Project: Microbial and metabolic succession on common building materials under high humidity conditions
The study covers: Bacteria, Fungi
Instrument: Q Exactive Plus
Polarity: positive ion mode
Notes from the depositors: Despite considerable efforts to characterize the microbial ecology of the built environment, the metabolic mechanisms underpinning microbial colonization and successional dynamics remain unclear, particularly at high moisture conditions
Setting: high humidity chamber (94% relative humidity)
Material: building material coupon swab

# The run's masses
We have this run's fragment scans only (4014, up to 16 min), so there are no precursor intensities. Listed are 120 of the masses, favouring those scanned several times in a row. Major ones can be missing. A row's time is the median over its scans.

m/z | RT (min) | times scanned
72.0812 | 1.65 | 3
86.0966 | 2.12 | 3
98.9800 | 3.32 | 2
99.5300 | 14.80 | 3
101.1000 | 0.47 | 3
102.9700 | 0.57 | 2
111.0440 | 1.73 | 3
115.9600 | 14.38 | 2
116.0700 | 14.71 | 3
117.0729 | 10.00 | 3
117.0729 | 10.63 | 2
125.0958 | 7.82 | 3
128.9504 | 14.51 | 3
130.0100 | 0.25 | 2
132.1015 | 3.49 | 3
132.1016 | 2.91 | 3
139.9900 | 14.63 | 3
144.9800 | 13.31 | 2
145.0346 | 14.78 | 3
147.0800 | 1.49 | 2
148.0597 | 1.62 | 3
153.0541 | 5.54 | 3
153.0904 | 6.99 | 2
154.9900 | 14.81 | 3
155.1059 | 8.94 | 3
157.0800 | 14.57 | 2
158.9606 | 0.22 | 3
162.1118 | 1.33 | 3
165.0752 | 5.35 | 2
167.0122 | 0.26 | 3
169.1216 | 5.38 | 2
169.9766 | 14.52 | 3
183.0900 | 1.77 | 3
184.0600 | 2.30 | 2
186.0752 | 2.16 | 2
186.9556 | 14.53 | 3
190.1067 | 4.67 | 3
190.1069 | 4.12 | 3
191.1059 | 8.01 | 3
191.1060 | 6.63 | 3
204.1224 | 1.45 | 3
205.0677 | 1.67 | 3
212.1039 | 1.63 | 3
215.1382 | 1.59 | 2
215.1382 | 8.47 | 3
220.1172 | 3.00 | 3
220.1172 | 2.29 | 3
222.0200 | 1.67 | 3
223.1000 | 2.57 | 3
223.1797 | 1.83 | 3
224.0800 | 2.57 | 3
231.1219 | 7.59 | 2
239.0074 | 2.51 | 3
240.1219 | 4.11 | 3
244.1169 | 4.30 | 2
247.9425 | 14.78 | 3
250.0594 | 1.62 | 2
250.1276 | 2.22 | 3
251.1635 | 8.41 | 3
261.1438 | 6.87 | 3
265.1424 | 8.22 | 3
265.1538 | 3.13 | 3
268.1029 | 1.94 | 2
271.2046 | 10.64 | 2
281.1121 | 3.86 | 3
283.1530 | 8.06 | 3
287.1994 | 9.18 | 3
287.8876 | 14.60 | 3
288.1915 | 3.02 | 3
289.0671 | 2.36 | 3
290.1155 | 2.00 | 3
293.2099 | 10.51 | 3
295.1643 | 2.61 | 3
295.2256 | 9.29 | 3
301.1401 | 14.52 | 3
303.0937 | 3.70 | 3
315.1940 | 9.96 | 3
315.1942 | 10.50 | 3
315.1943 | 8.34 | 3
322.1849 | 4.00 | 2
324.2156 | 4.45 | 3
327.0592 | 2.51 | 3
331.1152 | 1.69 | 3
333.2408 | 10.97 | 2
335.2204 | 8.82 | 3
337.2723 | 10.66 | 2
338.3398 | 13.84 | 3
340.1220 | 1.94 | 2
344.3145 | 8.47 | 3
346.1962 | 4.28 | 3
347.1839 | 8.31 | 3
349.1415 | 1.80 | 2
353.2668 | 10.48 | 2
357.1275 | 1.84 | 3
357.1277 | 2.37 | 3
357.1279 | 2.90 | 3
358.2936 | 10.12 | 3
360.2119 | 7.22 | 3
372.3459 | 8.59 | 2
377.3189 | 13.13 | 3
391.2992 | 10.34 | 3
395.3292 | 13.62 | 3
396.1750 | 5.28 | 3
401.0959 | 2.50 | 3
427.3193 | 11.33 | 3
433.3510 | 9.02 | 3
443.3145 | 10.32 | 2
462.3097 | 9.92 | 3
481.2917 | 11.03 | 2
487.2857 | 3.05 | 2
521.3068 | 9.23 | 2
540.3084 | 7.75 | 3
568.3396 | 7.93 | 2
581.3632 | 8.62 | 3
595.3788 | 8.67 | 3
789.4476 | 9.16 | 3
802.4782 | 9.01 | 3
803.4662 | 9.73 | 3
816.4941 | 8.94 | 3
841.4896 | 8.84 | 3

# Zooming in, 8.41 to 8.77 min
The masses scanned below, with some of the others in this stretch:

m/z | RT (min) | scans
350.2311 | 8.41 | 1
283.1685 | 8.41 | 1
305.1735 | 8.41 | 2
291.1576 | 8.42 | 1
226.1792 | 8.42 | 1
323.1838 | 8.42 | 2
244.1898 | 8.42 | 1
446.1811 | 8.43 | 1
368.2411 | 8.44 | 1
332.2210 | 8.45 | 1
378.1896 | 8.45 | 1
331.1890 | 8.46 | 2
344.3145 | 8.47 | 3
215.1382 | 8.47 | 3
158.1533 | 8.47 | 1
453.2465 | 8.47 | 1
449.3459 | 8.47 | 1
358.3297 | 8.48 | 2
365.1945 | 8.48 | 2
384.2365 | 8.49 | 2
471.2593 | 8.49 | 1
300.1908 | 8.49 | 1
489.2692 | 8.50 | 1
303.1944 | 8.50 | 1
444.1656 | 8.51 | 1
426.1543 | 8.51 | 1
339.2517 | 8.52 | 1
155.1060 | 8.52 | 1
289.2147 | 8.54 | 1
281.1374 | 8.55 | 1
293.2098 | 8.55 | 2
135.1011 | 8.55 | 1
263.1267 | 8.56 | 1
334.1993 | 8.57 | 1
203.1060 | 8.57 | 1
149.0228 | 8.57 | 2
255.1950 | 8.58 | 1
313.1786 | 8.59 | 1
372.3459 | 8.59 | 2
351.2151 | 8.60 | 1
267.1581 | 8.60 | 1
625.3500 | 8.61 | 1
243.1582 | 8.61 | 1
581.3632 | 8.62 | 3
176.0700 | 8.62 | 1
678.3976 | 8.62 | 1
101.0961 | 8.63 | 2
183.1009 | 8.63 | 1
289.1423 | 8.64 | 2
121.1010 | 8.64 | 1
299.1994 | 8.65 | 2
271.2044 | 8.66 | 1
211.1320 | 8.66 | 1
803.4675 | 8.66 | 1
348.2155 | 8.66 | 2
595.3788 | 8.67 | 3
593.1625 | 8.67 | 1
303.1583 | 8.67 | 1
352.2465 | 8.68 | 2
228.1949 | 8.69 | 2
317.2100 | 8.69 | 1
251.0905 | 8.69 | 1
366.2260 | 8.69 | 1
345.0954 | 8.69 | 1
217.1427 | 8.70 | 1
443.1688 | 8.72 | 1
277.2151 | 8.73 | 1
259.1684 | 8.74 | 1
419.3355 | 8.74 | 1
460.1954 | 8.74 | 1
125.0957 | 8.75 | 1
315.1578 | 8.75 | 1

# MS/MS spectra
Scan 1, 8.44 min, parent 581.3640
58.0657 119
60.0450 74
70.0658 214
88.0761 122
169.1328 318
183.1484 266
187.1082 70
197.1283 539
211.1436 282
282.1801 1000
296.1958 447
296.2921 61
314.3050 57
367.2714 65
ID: C28H49N6O7+; most likely C28H48N6O7 as [M+H]+. No structure assigned. Likely class: Polypeptides.
Peak assignments:
- m/z 58.0657 C3H8N+
- m/z 60.0450 C2H6NO+
- m/z 70.0658 C4H8N+
- m/z 88.0761 C4H10NO+
- m/z 169.1328 C9H17N2O+
- m/z 183.1484 C10H19N2O+
- m/z 187.1082 C8H15N2O3+
- m/z 197.1283 C10H17N2O2+
- m/z 211.1436 C11H19N2O2+
- m/z 282.1801 C14H24N3O3+
- m/z 296.1958 C15H26N3O3+
- m/z 314.3050 C19H40NO2+

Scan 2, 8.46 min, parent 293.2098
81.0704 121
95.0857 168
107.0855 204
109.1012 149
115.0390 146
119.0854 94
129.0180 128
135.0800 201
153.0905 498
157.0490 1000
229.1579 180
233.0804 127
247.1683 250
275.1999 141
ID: Best ion formula, uncertain: C18H29O3+. This ion alone may not settle the call.
Peak assignments:
- m/z 81.0704 C6H9+
- m/z 95.0857 C7H11+ (loss of C11H18O3)
- m/z 107.0855 C8H11+ (loss of C10H18O3)
- m/z 109.1012 C8H13+ (loss of C10H16O3)
- m/z 115.0390 C5H7O3+ (loss of C13H22)
- m/z 119.0854 C9H11+ (loss of C9H18O3)
- m/z 135.0800 C9H11O+ (loss of C9H18O2)
- m/z 153.0905 C9H13O2+ (loss of C9H16O)
- m/z 229.1579 C16H21O+
- m/z 247.1683 C16H23O2+ (loss of C2H6O)
- m/z 275.1999 C18H27O2+ (loss of H2O)

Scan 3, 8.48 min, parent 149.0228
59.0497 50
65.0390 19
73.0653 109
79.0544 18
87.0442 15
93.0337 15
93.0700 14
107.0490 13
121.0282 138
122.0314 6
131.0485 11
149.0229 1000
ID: The ion is C8H5O3+.

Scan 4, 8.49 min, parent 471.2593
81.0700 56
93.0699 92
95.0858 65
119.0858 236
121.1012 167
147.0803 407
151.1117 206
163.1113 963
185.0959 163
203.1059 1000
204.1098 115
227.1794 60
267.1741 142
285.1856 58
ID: By mass alone: 151.1117 C10H15O+, 121.1012 C9H13+, 119.0858 C9H11+, 95.0858 C7H11+, 93.0699 C7H9+, 81.0700 C6H9+.

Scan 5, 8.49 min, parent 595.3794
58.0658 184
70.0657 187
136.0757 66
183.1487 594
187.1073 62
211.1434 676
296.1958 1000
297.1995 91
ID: C29H51N6O7+; most likely C29H50N6O7 as [M+H]+. No structure assigned.
Peak assignments:
- m/z 58.0658 C3H8N+
- m/z 70.0657 C4H8N+
- m/z 136.0757 C8H10NO+
- m/z 183.1487 C10H19N2O+
- m/z 187.1073 C8H15N2O3+
- m/z 211.1434 C11H19N2O2+
- m/z 296.1958 C15H26N3O3+

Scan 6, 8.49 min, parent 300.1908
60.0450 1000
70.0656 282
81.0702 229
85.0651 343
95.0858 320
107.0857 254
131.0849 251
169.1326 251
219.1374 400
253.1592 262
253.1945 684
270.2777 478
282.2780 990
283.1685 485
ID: Best ion formula, uncertain: C14H26N3O4+.

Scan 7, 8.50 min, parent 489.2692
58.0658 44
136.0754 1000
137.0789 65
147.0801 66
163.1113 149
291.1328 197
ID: By mass alone: 163.1113 C11H15O+, 136.0754 C8H10NO+. Candidate ion formulas, none certain: C25H37N4O6+, score 0.10.

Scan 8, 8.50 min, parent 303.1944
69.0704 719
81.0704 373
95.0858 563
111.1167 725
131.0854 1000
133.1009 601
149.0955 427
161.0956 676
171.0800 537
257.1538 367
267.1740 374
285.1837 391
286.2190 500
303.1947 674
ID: The ion is C19H27O3+.
Peak assignments:
- m/z 69.0704 C5H9+
- m/z 81.0704 C6H9+
- m/z 95.0858 C7H11+
- m/z 111.1167 C8H15+ (loss of C11H12O3)
- m/z 131.0854 C10H11+ (loss of C9H16O3)
- m/z 133.1009 C10H13+ (loss of C9H14O3)
- m/z 149.0955 C10H13O+ (loss of C9H14O2)
- m/z 161.0956 C11H13O+ (loss of C8H14O2)
- m/z 171.0800 C12H11O+ (loss of C7H16O2)
- m/z 257.1538 C17H21O2+ (loss of C2H6O)
- m/z 267.1740 C19H23O+ (loss of 2 H2O)
- m/z 285.1837 C19H25O2+ (loss of H2O)
- m/z 303.1947 C19H27O3+ precursor

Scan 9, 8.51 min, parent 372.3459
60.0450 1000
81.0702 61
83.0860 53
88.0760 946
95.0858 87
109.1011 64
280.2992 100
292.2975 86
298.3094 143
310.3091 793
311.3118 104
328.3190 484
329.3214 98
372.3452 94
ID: Best ion formula, uncertain: C22H46NO3+.
Peak assignments:
- m/z 60.0450 C2H6NO+
- m/z 81.0702 C6H9+
- m/z 83.0860 C6H11+
- m/z 88.0760 C4H10NO+
- m/z 95.0858 C7H11+
- m/z 109.1011 C8H13+
- m/z 280.2992 C19H38N+ (loss of C3H8O3)
- m/z 298.3094 C19H40NO+ (loss of C3H6O2)
- m/z 310.3091 C20H40NO+ (loss of C2H6O2)
- m/z 372.3452 C22H46NO3+ precursor

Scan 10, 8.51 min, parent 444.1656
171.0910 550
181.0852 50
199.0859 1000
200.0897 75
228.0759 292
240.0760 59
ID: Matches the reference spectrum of BRD-K35234321-001-01-9. Formula C24H21N5O4, ion [M+H]+, structure CC1C(=O)N2c3ccccc3C3(O)CC4C(=O)NC(C)(c5nc6ccccc6c(=O)n54)N1C23.
Peak assignments:
- m/z 171.0910 C11H11N2+
- m/z 199.0859 C12H11N2O+
- m/z 228.0759 C12H10N3O2+
- m/z 240.0760 C13H10N3O2+

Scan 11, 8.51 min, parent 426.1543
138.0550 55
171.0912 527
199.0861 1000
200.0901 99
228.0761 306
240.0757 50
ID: Elutes with scan 10, and together they fit one molecule, C24H21N5O4, as [M+H]+ there and [M+H-H2O]+ here. That would make the ion C24H20N5O3+.
Peak assignments:
- m/z 138.0550 C7H8NO2+
- m/z 171.0912 C11H11N2+
- m/z 199.0861 C12H11N2O+
- m/z 228.0761 C12H10N3O2+ (loss of C12H10N2O)
- m/z 240.0757 C13H10N3O2+ (loss of C11H10N2O)

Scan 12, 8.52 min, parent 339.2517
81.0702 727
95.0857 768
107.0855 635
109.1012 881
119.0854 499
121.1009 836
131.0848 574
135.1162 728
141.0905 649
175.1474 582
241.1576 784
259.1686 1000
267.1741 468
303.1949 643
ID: C20H35O4+; most likely C20H34O4 as [M+H]+. No structure assigned.
Peak assignments:
- m/z 81.0702 C6H9+
- m/z 95.0857 C7H11+
- m/z 107.0855 C8H11+
- m/z 109.1012 C8H13+
- m/z 119.0854 C9H11+
- m/z 121.1009 C9H13+
- m/z 131.0848 C10H11+
- m/z 135.1162 C10H15+
- m/z 141.0905 C8H13O2+ (loss of C12H22O2)
- m/z 175.1474 C13H19+ (loss of C7H16O4)
- m/z 241.1576 C17H21O+
- m/z 259.1686 C17H23O2+
Possible structures for C20H34O4 [M+H]+ (probability):
- 0.22 aphidicolin, CC1(CO)C(O)CCC2(C)C1CCC1CC3CC12CCC3(O)CO
- 0.11 CC1CCC2C(C)(CO)C(O)CCC2(C)C12CCC1(CCOC1)O2
- 0.67 not listed

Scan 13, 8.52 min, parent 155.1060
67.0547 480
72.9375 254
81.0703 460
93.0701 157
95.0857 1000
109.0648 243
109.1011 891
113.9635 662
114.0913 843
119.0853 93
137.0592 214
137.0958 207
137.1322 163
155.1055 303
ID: C9H15O2+; most likely C9H14O2 as [M+H]+. No structure assigned.
Peak assignments:
- m/z 67.0547 C5H7+ (loss of C4H8O2)
- m/z 81.0703 C6H9+ (loss of C3H6O2)
- m/z 93.0701 C7H9+ (loss of C2H6O2)
- m/z 95.0857 C7H11+ (loss of C2H4O2)
- m/z 109.0648 C7H9O+ (loss of C2H6O)
- m/z 109.1011 C8H13+ (loss of CH2O2)
- m/z 119.0853 C9H11+ (loss of 2 H2O)
- m/z 137.0958 C9H13O+ (loss of H2O)
- m/z 155.1055 C9H15O2+ precursor
Possible structures for C9H14O2 [M+H]+ (probability):
- 0.14 5-pent-1-enyloxolan-2-one, CCCC=CC1CCC(=O)O1
- 0.86 not listed

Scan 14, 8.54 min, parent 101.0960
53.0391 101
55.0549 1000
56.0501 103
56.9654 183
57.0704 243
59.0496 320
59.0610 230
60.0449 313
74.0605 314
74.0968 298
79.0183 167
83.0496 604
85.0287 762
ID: Best ion formula, uncertain: C6H13O+. A better scan would help confirm this.

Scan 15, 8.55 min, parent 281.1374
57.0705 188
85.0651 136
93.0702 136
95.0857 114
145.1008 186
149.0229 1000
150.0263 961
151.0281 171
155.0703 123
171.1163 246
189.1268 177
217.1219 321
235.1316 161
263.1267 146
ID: C15H21O5+; most likely C15H20O5 as [M+H]+. No structure assigned.
Peak assignments:
- m/z 57.0705 C4H9+
- m/z 85.0651 C5H9O+ (loss of C10H12O4)
- m/z 93.0702 C7H9+ (loss of C8H12O5)
- m/z 95.0857 C7H11+ (loss of C8H10O5)
- m/z 145.1008 C11H13+ (loss of C4H8O5)
- m/z 149.0229 C8H5O3+ (loss of C7H16O2)
- m/z 155.0703 C8H11O3+ (loss of C7H10O2)
- m/z 171.1163 C13H15+ (loss of C2H6O5)
- m/z 189.1268 C13H17O+ (loss of C2H4O4)
- m/z 217.1219 C14H17O2+ (loss of CH2O2 + H2O)
- m/z 235.1316 C14H19O3+ (loss of CH2O2)
- m/z 263.1267 C15H19O4+ (loss of H2O)

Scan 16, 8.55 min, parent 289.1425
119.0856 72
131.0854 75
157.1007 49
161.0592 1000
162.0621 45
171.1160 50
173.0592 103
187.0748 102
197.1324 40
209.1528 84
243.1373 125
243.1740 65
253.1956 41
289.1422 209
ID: The ion is C17H21O4+. Likely class: Prenol lipids.
Peak assignments:
- m/z 119.0856 C9H11+ (loss of C8H10O4)
- m/z 131.0854 C10H11+ (loss of C7H10O4)
- m/z 157.1007 C12H13+ (loss of C5H8O4)
- m/z 161.0592 C10H9O2+ (loss of C7H12O2)
- m/z 171.1160 C13H15+ (loss of C4H6O4)
- m/z 173.0592 C11H9O2+ (loss of C6H12O2)
- m/z 187.0748 C12H11O2+ (loss of C5H10O2)
- m/z 197.1324 C15H17+ (loss of C2H4O4)
- m/z 243.1373 C16H19O2+ (loss of CH2O2)
- m/z 289.1422 C17H21O4+ precursor

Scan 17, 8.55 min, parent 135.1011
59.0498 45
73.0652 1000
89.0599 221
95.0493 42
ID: Likely 2-(2-Ethoxyethoxy)ethanol, CCOCCOCCO (C6H14O3, [M+H]+).
Peak assignments:
- m/z 59.0498 C3H7O+ (loss of C3H8O2)
- m/z 73.0652 C4H9O+ from *CCOCC
- m/z 89.0599 C4H9O2+ (loss of C2H6O)
Possible structures for C6H14O3 [M+H]+ (probability):
- 0.80 2-(2-Ethoxyethoxy)ethanol, CCOCCOCCO
- 0.20 not listed

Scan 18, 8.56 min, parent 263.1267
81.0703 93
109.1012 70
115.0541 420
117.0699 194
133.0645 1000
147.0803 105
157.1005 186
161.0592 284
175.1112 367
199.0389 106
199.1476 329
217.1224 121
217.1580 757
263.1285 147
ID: Elutes with scan 15, and the two masses fit one molecule, C15H20O5, as [M+H]+ there and [M+H-H2O]+ here. That would make the ion C15H19O4+.
Peak assignments:
- m/z 81.0703 C6H9+ (loss of C9H10O4)
- m/z 109.1012 C8H13+ (loss of C7H6O4)
- m/z 115.0541 C9H7+ (loss of C6H12O4)
- m/z 117.0699 C9H9+ (loss of C6H10O4)
- m/z 133.0645 C9H9O+ (loss of C6H10O3)
- m/z 147.0803 C10H11O+ (loss of C5H8O3)
- m/z 157.1005 C12H13+ (loss of C3H6O4)
- m/z 161.0592 C10H9O2+ (loss of C5H10O2)
- m/z 175.1112 C12H15O+ (loss of C3H4O3)
- m/z 217.1224 C14H17O2+ (loss of CH2O2)
- m/z 263.1285 C15H19O4+ precursor

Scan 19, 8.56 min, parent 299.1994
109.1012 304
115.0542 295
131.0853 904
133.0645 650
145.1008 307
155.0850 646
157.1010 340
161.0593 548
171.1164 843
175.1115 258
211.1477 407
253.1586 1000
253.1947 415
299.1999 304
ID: The ion is C20H27O2+.
Peak assignments:
- m/z 109.1012 C8H13+ (loss of C12H14O2)
- m/z 115.0542 C9H7+ (loss of C11H20O2)
- m/z 131.0853 C10H11+ (loss of C10H16O2)
- m/z 133.0645 C9H9O+ (loss of C11H18O)
- m/z 145.1008 C11H13+ (loss of C9H14O2)
- m/z 155.0850 C12H11+ (loss of C8H16O2)
- m/z 157.1010 C12H13+ (loss of C8H14O2)
- m/z 161.0593 C10H9O2+ (loss of C10H18)
- m/z 171.1164 C13H15+ (loss of C7H12O2)
- m/z 175.1115 C12H15O+ (loss of C8H12O)
- m/z 211.1477 C16H19+ (loss of C4H8O2)
- m/z 253.1586 C18H21O+ (loss of C2H6O)
- m/z 253.1947 C19H25+ (loss of CH2O2)
- m/z 299.1999 C20H27O2+ precursor

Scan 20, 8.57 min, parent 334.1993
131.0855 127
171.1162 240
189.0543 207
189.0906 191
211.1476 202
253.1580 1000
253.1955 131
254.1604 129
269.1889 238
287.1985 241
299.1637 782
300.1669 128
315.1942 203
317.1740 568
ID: C19H28NO4+; most likely C19H24O4 as [M+NH4]+. No structure assigned.
Peak assignments:
- m/z 131.0855 C10H11+
- m/z 171.1162 C13H15+ (loss of C6H13NO4)
- m/z 189.0543 C11H9O3+ (loss of C8H19NO)
- m/z 189.0906 C12H13O2+ (loss of C7H15NO2)
- m/z 211.1476 C16H19+ (loss of C3H9NO4)
- m/z 253.1580 C18H21O+
- m/z 299.1637 C19H23O3+ (loss of H2O + NH3)
- m/z 317.1740 C19H25O4+ (loss of NH3)
Possible structures for C19H24O4 [M+NH4]+ (probability):
- 0.35 CC(=O)c1ccc2c(c1)C(O)CC1C(C)(C(=O)O)CCCC21C
- 0.65 not listed

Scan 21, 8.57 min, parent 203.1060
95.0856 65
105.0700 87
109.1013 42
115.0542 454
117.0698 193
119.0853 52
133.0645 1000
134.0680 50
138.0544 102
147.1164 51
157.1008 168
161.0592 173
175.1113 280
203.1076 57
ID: The ion is C13H15O2+.
Peak assignments:
- m/z 95.0856 C7H11+ (loss of C6H4O2)
- m/z 105.0700 C8H9+ (loss of C5H6O2)
- m/z 115.0542 C9H7+ (loss of C4H8O2)
- m/z 117.0698 C9H9+ (loss of C4H6O2)
- m/z 119.0853 C9H11+ (loss of C4H4O2)
- m/z 133.0645 C9H9O+ (loss of C4H6O)
- m/z 147.1164 C11H15+ (loss of C2O2)
- m/z 157.1008 C12H13+ (loss of CH2O2)
- m/z 161.0592 C10H9O2+ (loss of C3H6)
- m/z 175.1113 C12H15O+ (loss of CO)
- m/z 203.1076 C13H15O2+ precursor

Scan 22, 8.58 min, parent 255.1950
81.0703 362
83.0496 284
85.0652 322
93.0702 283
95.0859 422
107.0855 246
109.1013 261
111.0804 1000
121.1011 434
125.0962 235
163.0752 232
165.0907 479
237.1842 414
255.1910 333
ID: The ion is C15H27O3+.
Peak assignments:
- m/z 81.0703 C6H9+ (loss of C9H18O3)
- m/z 83.0496 C5H7O+ (loss of C10H20O2)
- m/z 85.0652 C5H9O+ (loss of C10H18O2)
- m/z 93.0702 C7H9+ (loss of C8H18O3)
- m/z 95.0859 C7H11+ (loss of C8H16O3)
- m/z 107.0855 C8H11+ (loss of C7H16O3)
- m/z 109.1013 C8H13+ (loss of C7H14O3)
- m/z 111.0804 C7H11O+ (loss of C8H16O2)
- m/z 121.1011 C9H13+ (loss of C6H14O3)
- m/z 125.0962 C8H13O+ (loss of C7H14O2)
- m/z 237.1842 C15H25O2+ (loss of H2O)

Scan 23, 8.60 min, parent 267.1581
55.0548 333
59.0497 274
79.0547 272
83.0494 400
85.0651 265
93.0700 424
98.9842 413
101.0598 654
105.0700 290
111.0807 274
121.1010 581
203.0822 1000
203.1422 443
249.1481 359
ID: The ion is C15H23O4+.
Peak assignments:
- m/z 55.0548 C4H7+
- m/z 59.0497 C3H7O+
- m/z 79.0547 C6H7+ (loss of C9H16O4)
- m/z 83.0494 C5H7O+ (loss of C10H16O3)
- m/z 85.0651 C5H9O+ (loss of C10H14O3)
- m/z 93.0700 C7H9+ (loss of C8H14O4)
- m/z 101.0598 C5H9O2+ (loss of C10H14O2)
- m/z 105.0700 C8H9+ (loss of C7H14O4)
- m/z 111.0807 C7H11O+ (loss of C8H12O3)
- m/z 121.1010 C9H13+ (loss of C6H10O4)
- m/z 203.1422 C14H19O+ (loss of CH2O2 + H2O)
- m/z 249.1481 C15H21O3+ (loss of H2O)

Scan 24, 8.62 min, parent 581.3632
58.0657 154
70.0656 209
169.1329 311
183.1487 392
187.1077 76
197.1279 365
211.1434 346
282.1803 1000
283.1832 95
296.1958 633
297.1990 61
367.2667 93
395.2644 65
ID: C28H49N6O7+; most likely C28H48N6O7 as [M+H]+. No structure assigned. Likely class: Polypeptides.
Peak assignments:
- m/z 58.0657 C3H8N+
- m/z 70.0656 C4H8N+
- m/z 169.1329 C9H17N2O+
- m/z 183.1487 C10H19N2O+
- m/z 187.1077 C8H15N2O3+
- m/z 197.1279 C10H17N2O2+
- m/z 211.1434 C11H19N2O2+
- m/z 282.1803 C14H24N3O3+
- m/z 296.1958 C15H26N3O3+
- m/z 367.2667 C14H35N6O5+
- m/z 395.2644 C20H35N4O4+ (loss of C8H14N2O3)

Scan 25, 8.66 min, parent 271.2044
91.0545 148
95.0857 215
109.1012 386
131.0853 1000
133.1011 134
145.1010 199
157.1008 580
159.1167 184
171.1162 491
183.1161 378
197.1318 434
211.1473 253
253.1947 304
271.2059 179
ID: The ion is C19H27O+. Likely class: Prenol lipids.
Peak assignments:
- m/z 91.0545 C7H7+ (loss of C12H20O)
- m/z 95.0857 C7H11+ (loss of C12H16O)
- m/z 109.1012 C8H13+ (loss of C11H14O)
- m/z 131.0853 C10H11+ (loss of C9H16O)
- m/z 133.1011 C10H13+ (loss of C9H14O)
- m/z 145.1010 C11H13+ (loss of C8H14O)
- m/z 157.1008 C12H13+ (loss of C7H14O)
- m/z 159.1167 C12H15+ (loss of C7H12O)
- m/z 171.1162 C13H15+ (loss of C6H12O)
- m/z 183.1161 C14H15+ (loss of C5H12O)
- m/z 197.1318 C15H17+ (loss of C4H10O)
- m/z 211.1473 C16H19+ (loss of C3H8O)
- m/z 253.1947 C19H25+ (loss of H2O)
- m/z 271.2059 C19H27O+ precursor

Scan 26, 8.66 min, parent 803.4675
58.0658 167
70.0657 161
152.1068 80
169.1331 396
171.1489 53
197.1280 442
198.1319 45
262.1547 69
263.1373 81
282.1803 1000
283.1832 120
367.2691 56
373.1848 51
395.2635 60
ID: By mass alone: 171.1489 C9H19N2O+, 169.1331 C9H17N2O+, 152.1068 C9H14NO+, 70.0657 C4H8N+.

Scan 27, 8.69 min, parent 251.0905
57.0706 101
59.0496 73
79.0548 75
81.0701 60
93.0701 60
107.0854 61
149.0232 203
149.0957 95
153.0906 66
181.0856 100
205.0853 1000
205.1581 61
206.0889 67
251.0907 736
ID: C13H15O5+; most likely C13H14O5 as [M+H]+. No structure assigned.
Peak assignments:
- m/z 57.0706 C4H9+ (loss of C9H6O5)
- m/z 59.0496 C3H7O+ (loss of C10H8O4)
- m/z 79.0548 C6H7+ (loss of C7H8O5)
- m/z 81.0701 C6H9+ (loss of C7H6O5)
- m/z 93.0701 C7H9+ (loss of C6H6O5)
- m/z 107.0854 C8H11+ (loss of C5H4O5)
- m/z 149.0232 C8H5O3+ (loss of C5H10O2)
- m/z 149.0957 C10H13O+ (loss of C3H2O4)
- m/z 153.0906 C9H13O2+ (loss of C4H2O3)
- m/z 181.0856 C10H13O3+ (loss of C3H2O2)
- m/z 205.0853 C12H13O3+ (loss of CH2O2)
- m/z 251.0907 C13H15O5+ precursor

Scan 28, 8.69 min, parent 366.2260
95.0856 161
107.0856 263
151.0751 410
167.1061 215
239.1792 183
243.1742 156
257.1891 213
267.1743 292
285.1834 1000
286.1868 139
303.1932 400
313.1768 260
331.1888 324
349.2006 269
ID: C20H32NO5+; most likely C20H28O5 as [M+NH4]+. No structure assigned.
Peak assignments:
- m/z 95.0856 C7H11+
- m/z 107.0856 C8H11+
- m/z 151.0751 C9H11O2+
- m/z 167.1061 C10H15O2+ (loss of C10H17NO3)
- m/z 239.1792 C18H23+
- m/z 243.1742 C17H23O+ (loss of C3H9NO4)
- m/z 257.1891 C18H25O+ (loss of C2H7NO4)
- m/z 267.1743 C19H23O+
- m/z 285.1834 C19H25O2+
- m/z 331.1888 C20H27O4+ (loss of H2O + NH3)
- m/z 349.2006 C20H29O5+ (loss of NH3)

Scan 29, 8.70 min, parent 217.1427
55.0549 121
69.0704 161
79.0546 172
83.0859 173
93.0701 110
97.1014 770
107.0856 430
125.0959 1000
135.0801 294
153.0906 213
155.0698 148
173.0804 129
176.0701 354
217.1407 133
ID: The ion is C11H21O4+.
Peak assignments:
- m/z 55.0549 C4H7+ (loss of C7H14O4)
- m/z 69.0704 C5H9+ (loss of C6H12O4)
- m/z 79.0546 C6H7+
- m/z 83.0859 C6H11+ (loss of C5H10O4)
- m/z 93.0701 C7H9+
- m/z 97.1014 C7H13+ (loss of C4H8O4)
- m/z 107.0856 C8H11+
- m/z 125.0959 C8H13O+ (loss of C3H8O3)
- m/z 135.0801 C9H11O+
- m/z 153.0906 C9H13O2+
- m/z 155.0698 C8H11O3+
- m/z 173.0804 C8H13O4+ (loss of C3H8)
- m/z 217.1407 C11H21O4+ precursor

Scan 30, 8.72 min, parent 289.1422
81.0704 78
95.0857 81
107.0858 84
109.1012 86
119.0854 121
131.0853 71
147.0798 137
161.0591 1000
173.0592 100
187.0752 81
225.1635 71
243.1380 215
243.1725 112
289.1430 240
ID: The ion is C17H21O4+.
Peak assignments:
- m/z 81.0704 C6H9+
- m/z 95.0857 C7H11+ (loss of C10H10O4)
- m/z 107.0858 C8H11+ (loss of C9H10O4)
- m/z 109.1012 C8H13+ (loss of C9H8O4)
- m/z 119.0854 C9H11+ (loss of C8H10O4)
- m/z 131.0853 C10H11+ (loss of C7H10O4)
- m/z 147.0798 C10H11O+ (loss of C7H10O3)
- m/z 161.0591 C10H9O2+ (loss of C7H12O2)
- m/z 173.0592 C11H9O2+ (loss of C6H12O2)
- m/z 187.0752 C12H11O2+ (loss of C5H10O2)
- m/z 243.1380 C16H19O2+ (loss of CH2O2)
- m/z 289.1430 C17H21O4+ precursor

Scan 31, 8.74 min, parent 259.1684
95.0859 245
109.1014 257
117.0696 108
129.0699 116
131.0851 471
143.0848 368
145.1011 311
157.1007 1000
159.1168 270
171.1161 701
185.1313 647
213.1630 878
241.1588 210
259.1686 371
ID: The ion is C17H23O2+.
Peak assignments:
- m/z 95.0859 C7H11+ (loss of C10H12O2)
- m/z 109.1014 C8H13+ (loss of C9H10O2)
- m/z 117.0696 C9H9+ (loss of C8H14O2)
- m/z 129.0699 C10H9+ (loss of C7H14O2)
- m/z 131.0851 C10H11+ (loss of C7H12O2)
- m/z 143.0848 C11H11+ (loss of C6H12O2)
- m/z 145.1011 C11H13+ (loss of C6H10O2)
- m/z 157.1007 C12H13+ (loss of C5H10O2)
- m/z 159.1168 C12H15+ (loss of C5H8O2)
- m/z 171.1161 C13H15+ (loss of C4H8O2)
- m/z 185.1313 C14H17+ (loss of C3H6O2)
- m/z 213.1630 C16H21+ (loss of CH2O2)
- m/z 241.1588 C17H21O+ (loss of H2O)
- m/z 259.1686 C17H23O2+ precursor

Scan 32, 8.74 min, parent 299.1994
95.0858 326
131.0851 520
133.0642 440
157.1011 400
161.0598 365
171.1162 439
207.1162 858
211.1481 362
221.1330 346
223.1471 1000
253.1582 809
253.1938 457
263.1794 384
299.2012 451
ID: The ion is C20H27O2+.
Peak assignments:
- m/z 95.0858 C7H11+
- m/z 131.0851 C10H11+ (loss of C10H16O2)
- m/z 133.0642 C9H9O+ (loss of C11H18O)
- m/z 157.1011 C12H13+ (loss of C8H14O2)
- m/z 161.0598 C10H9O2+ (loss of C10H18)
- m/z 171.1162 C13H15+ (loss of C7H12O2)
- m/z 211.1481 C16H19+ (loss of C4H8O2)
- m/z 221.1330 C17H17+
- m/z 223.1471 C17H19+ (loss of C3H8O2)
- m/z 253.1582 C18H21O+ (loss of C2H6O)
- m/z 253.1938 C19H25+ (loss of CH2O2)
- m/z 263.1794 C20H23+ (loss of 2 H2O)
- m/z 299.2012 C20H27O2+ precursor

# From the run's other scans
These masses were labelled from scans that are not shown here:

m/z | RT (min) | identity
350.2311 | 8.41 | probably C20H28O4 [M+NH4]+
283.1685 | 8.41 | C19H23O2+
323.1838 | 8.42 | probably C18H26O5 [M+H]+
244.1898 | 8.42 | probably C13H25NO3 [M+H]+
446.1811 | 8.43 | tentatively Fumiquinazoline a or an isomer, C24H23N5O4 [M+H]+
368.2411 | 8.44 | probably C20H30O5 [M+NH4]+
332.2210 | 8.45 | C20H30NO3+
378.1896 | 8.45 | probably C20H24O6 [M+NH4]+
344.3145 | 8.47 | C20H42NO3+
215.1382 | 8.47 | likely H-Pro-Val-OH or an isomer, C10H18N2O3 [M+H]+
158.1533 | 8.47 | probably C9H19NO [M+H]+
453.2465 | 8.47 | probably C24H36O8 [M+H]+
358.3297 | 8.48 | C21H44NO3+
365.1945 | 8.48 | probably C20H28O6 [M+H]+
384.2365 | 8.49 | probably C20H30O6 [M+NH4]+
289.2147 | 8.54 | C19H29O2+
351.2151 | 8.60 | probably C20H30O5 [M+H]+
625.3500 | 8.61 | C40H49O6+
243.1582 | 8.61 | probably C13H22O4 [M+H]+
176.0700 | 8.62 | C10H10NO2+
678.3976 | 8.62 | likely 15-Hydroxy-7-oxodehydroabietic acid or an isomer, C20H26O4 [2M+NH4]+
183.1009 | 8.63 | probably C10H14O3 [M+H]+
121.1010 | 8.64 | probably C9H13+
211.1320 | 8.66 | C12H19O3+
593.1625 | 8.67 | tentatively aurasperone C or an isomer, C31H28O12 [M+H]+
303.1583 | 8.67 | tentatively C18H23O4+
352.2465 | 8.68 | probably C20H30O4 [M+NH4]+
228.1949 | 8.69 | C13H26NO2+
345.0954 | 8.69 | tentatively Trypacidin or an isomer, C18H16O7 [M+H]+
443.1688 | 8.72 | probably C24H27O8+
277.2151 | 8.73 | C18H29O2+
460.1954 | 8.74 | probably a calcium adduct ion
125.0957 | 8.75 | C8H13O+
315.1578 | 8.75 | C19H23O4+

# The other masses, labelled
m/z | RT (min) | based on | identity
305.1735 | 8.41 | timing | probably [M+H-H2O]+ of the molecule that gives 323.1838 (C18H26O5)
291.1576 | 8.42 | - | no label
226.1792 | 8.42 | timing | probably [M+H-H2O]+ of the molecule that gives 244.1898 (C13H25NO3)
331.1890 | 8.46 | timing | probably [M+H-2H2O]+ of the molecule that gives 384.2365 (C20H30O6)
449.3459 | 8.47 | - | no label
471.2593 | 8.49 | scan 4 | no label
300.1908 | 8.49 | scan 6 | tentatively C14H26N3O4+
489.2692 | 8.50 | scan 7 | no label
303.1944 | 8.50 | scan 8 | C19H27O3+
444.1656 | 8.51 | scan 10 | putatively BRD-K35234321-001-01-9, C24H21N5O4 [M+H]+
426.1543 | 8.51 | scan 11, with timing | probably [M+H-H2O]+ of the molecule that gives 444.1656 (putatively BRD-K35234321-001-01-9)
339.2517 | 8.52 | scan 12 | probably C20H34O4 [M+H]+
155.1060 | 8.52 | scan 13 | probably C9H14O2 [M+H]+
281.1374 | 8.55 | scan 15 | probably C15H20O5 [M+H]+
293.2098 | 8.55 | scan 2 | tentatively C18H29O3+
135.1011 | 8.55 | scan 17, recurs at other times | likely 2-(2-Ethoxyethoxy)ethanol, C6H14O3 [M+H]+, usually a lab contaminant (perhaps background, or a peak's tail)
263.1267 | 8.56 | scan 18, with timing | probably [M+H-H2O]+ of the molecule that gives 281.1374 (C15H20O5)
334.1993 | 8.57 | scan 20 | probably C19H24O4 [M+NH4]+
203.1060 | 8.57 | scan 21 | C13H15O2+
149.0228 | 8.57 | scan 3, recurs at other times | probably C8H5O3+ (perhaps background, or a peak's tail)
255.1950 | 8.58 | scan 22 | C15H27O3+
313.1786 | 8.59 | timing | probably [M+H-H2O]+ of the molecule that gives 678.3976 (likely 15-Hydroxy-7-oxodehydroabietic acid or an isomer)
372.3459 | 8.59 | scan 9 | tentatively C22H46NO3+
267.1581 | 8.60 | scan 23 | C15H23O4+
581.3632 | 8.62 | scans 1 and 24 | probably C28H48N6O7 [M+H]+
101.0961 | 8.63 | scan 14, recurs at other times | tentatively C6H13O+ (perhaps background, or a peak's tail)
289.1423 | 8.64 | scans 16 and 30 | C17H21O4+
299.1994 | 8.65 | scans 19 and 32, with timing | probably [M+H-2H2O]+ of the molecule that gives 352.2465 (C20H30O4)
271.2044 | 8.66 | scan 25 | C19H27O+
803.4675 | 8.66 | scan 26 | no label
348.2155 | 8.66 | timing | probably [M+NH4]+ of the molecule that gives 678.3976 (likely 15-Hydroxy-7-oxodehydroabietic acid or an isomer)
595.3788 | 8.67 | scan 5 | probably C29H50N6O7 [M+H]+
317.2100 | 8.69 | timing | probably [M+H-H2O]+ of the molecule that gives 352.2465 (C20H30O4)
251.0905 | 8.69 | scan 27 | probably C13H14O5 [M+H]+
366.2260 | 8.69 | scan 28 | probably C20H28O5 [M+NH4]+
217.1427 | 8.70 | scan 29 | C11H21O4+
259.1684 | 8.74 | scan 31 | C17H23O2+
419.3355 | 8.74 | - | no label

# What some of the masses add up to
- At 8.42 min, 2 masses probably come from one molecule, C18H26O5: 323.1838 [M+H]+ and 305.1735 [M+H-H2O]+.
- At 8.42 min, 2 masses probably come from one molecule, C13H25NO3: 244.1898 [M+H]+ and 226.1792 [M+H-H2O]+.
- At 8.49 min, 2 masses probably come from one molecule, C20H30O6: 384.2365 [M+NH4]+ and 331.1890 [M+H-2H2O]+.
- At 8.51 min, 2 masses probably come from one molecule, putatively BRD-K35234321-001-01-9 (C24H21N5O4): 444.1656 [M+H]+ and 426.1543 [M+H-H2O]+.
- At 8.55 min, 2 masses probably come from one molecule, C15H20O5: 281.1374 [M+H]+ and 263.1267 [M+H-H2O]+.
- At 8.62 min, 3 masses probably come from one molecule, likely 15-Hydroxy-7-oxodehydroabietic acid or an isomer (C20H26O4): 678.3976 [2M+NH4]+, 348.2155 [M+NH4]+ and 313.1786 [M+H-H2O]+.
- At 8.68 min, 3 masses probably come from one molecule, C20H30O4: 352.2465 [M+NH4]+, 317.2100 [M+H-H2O]+ and 299.1994 [M+H-2H2O]+.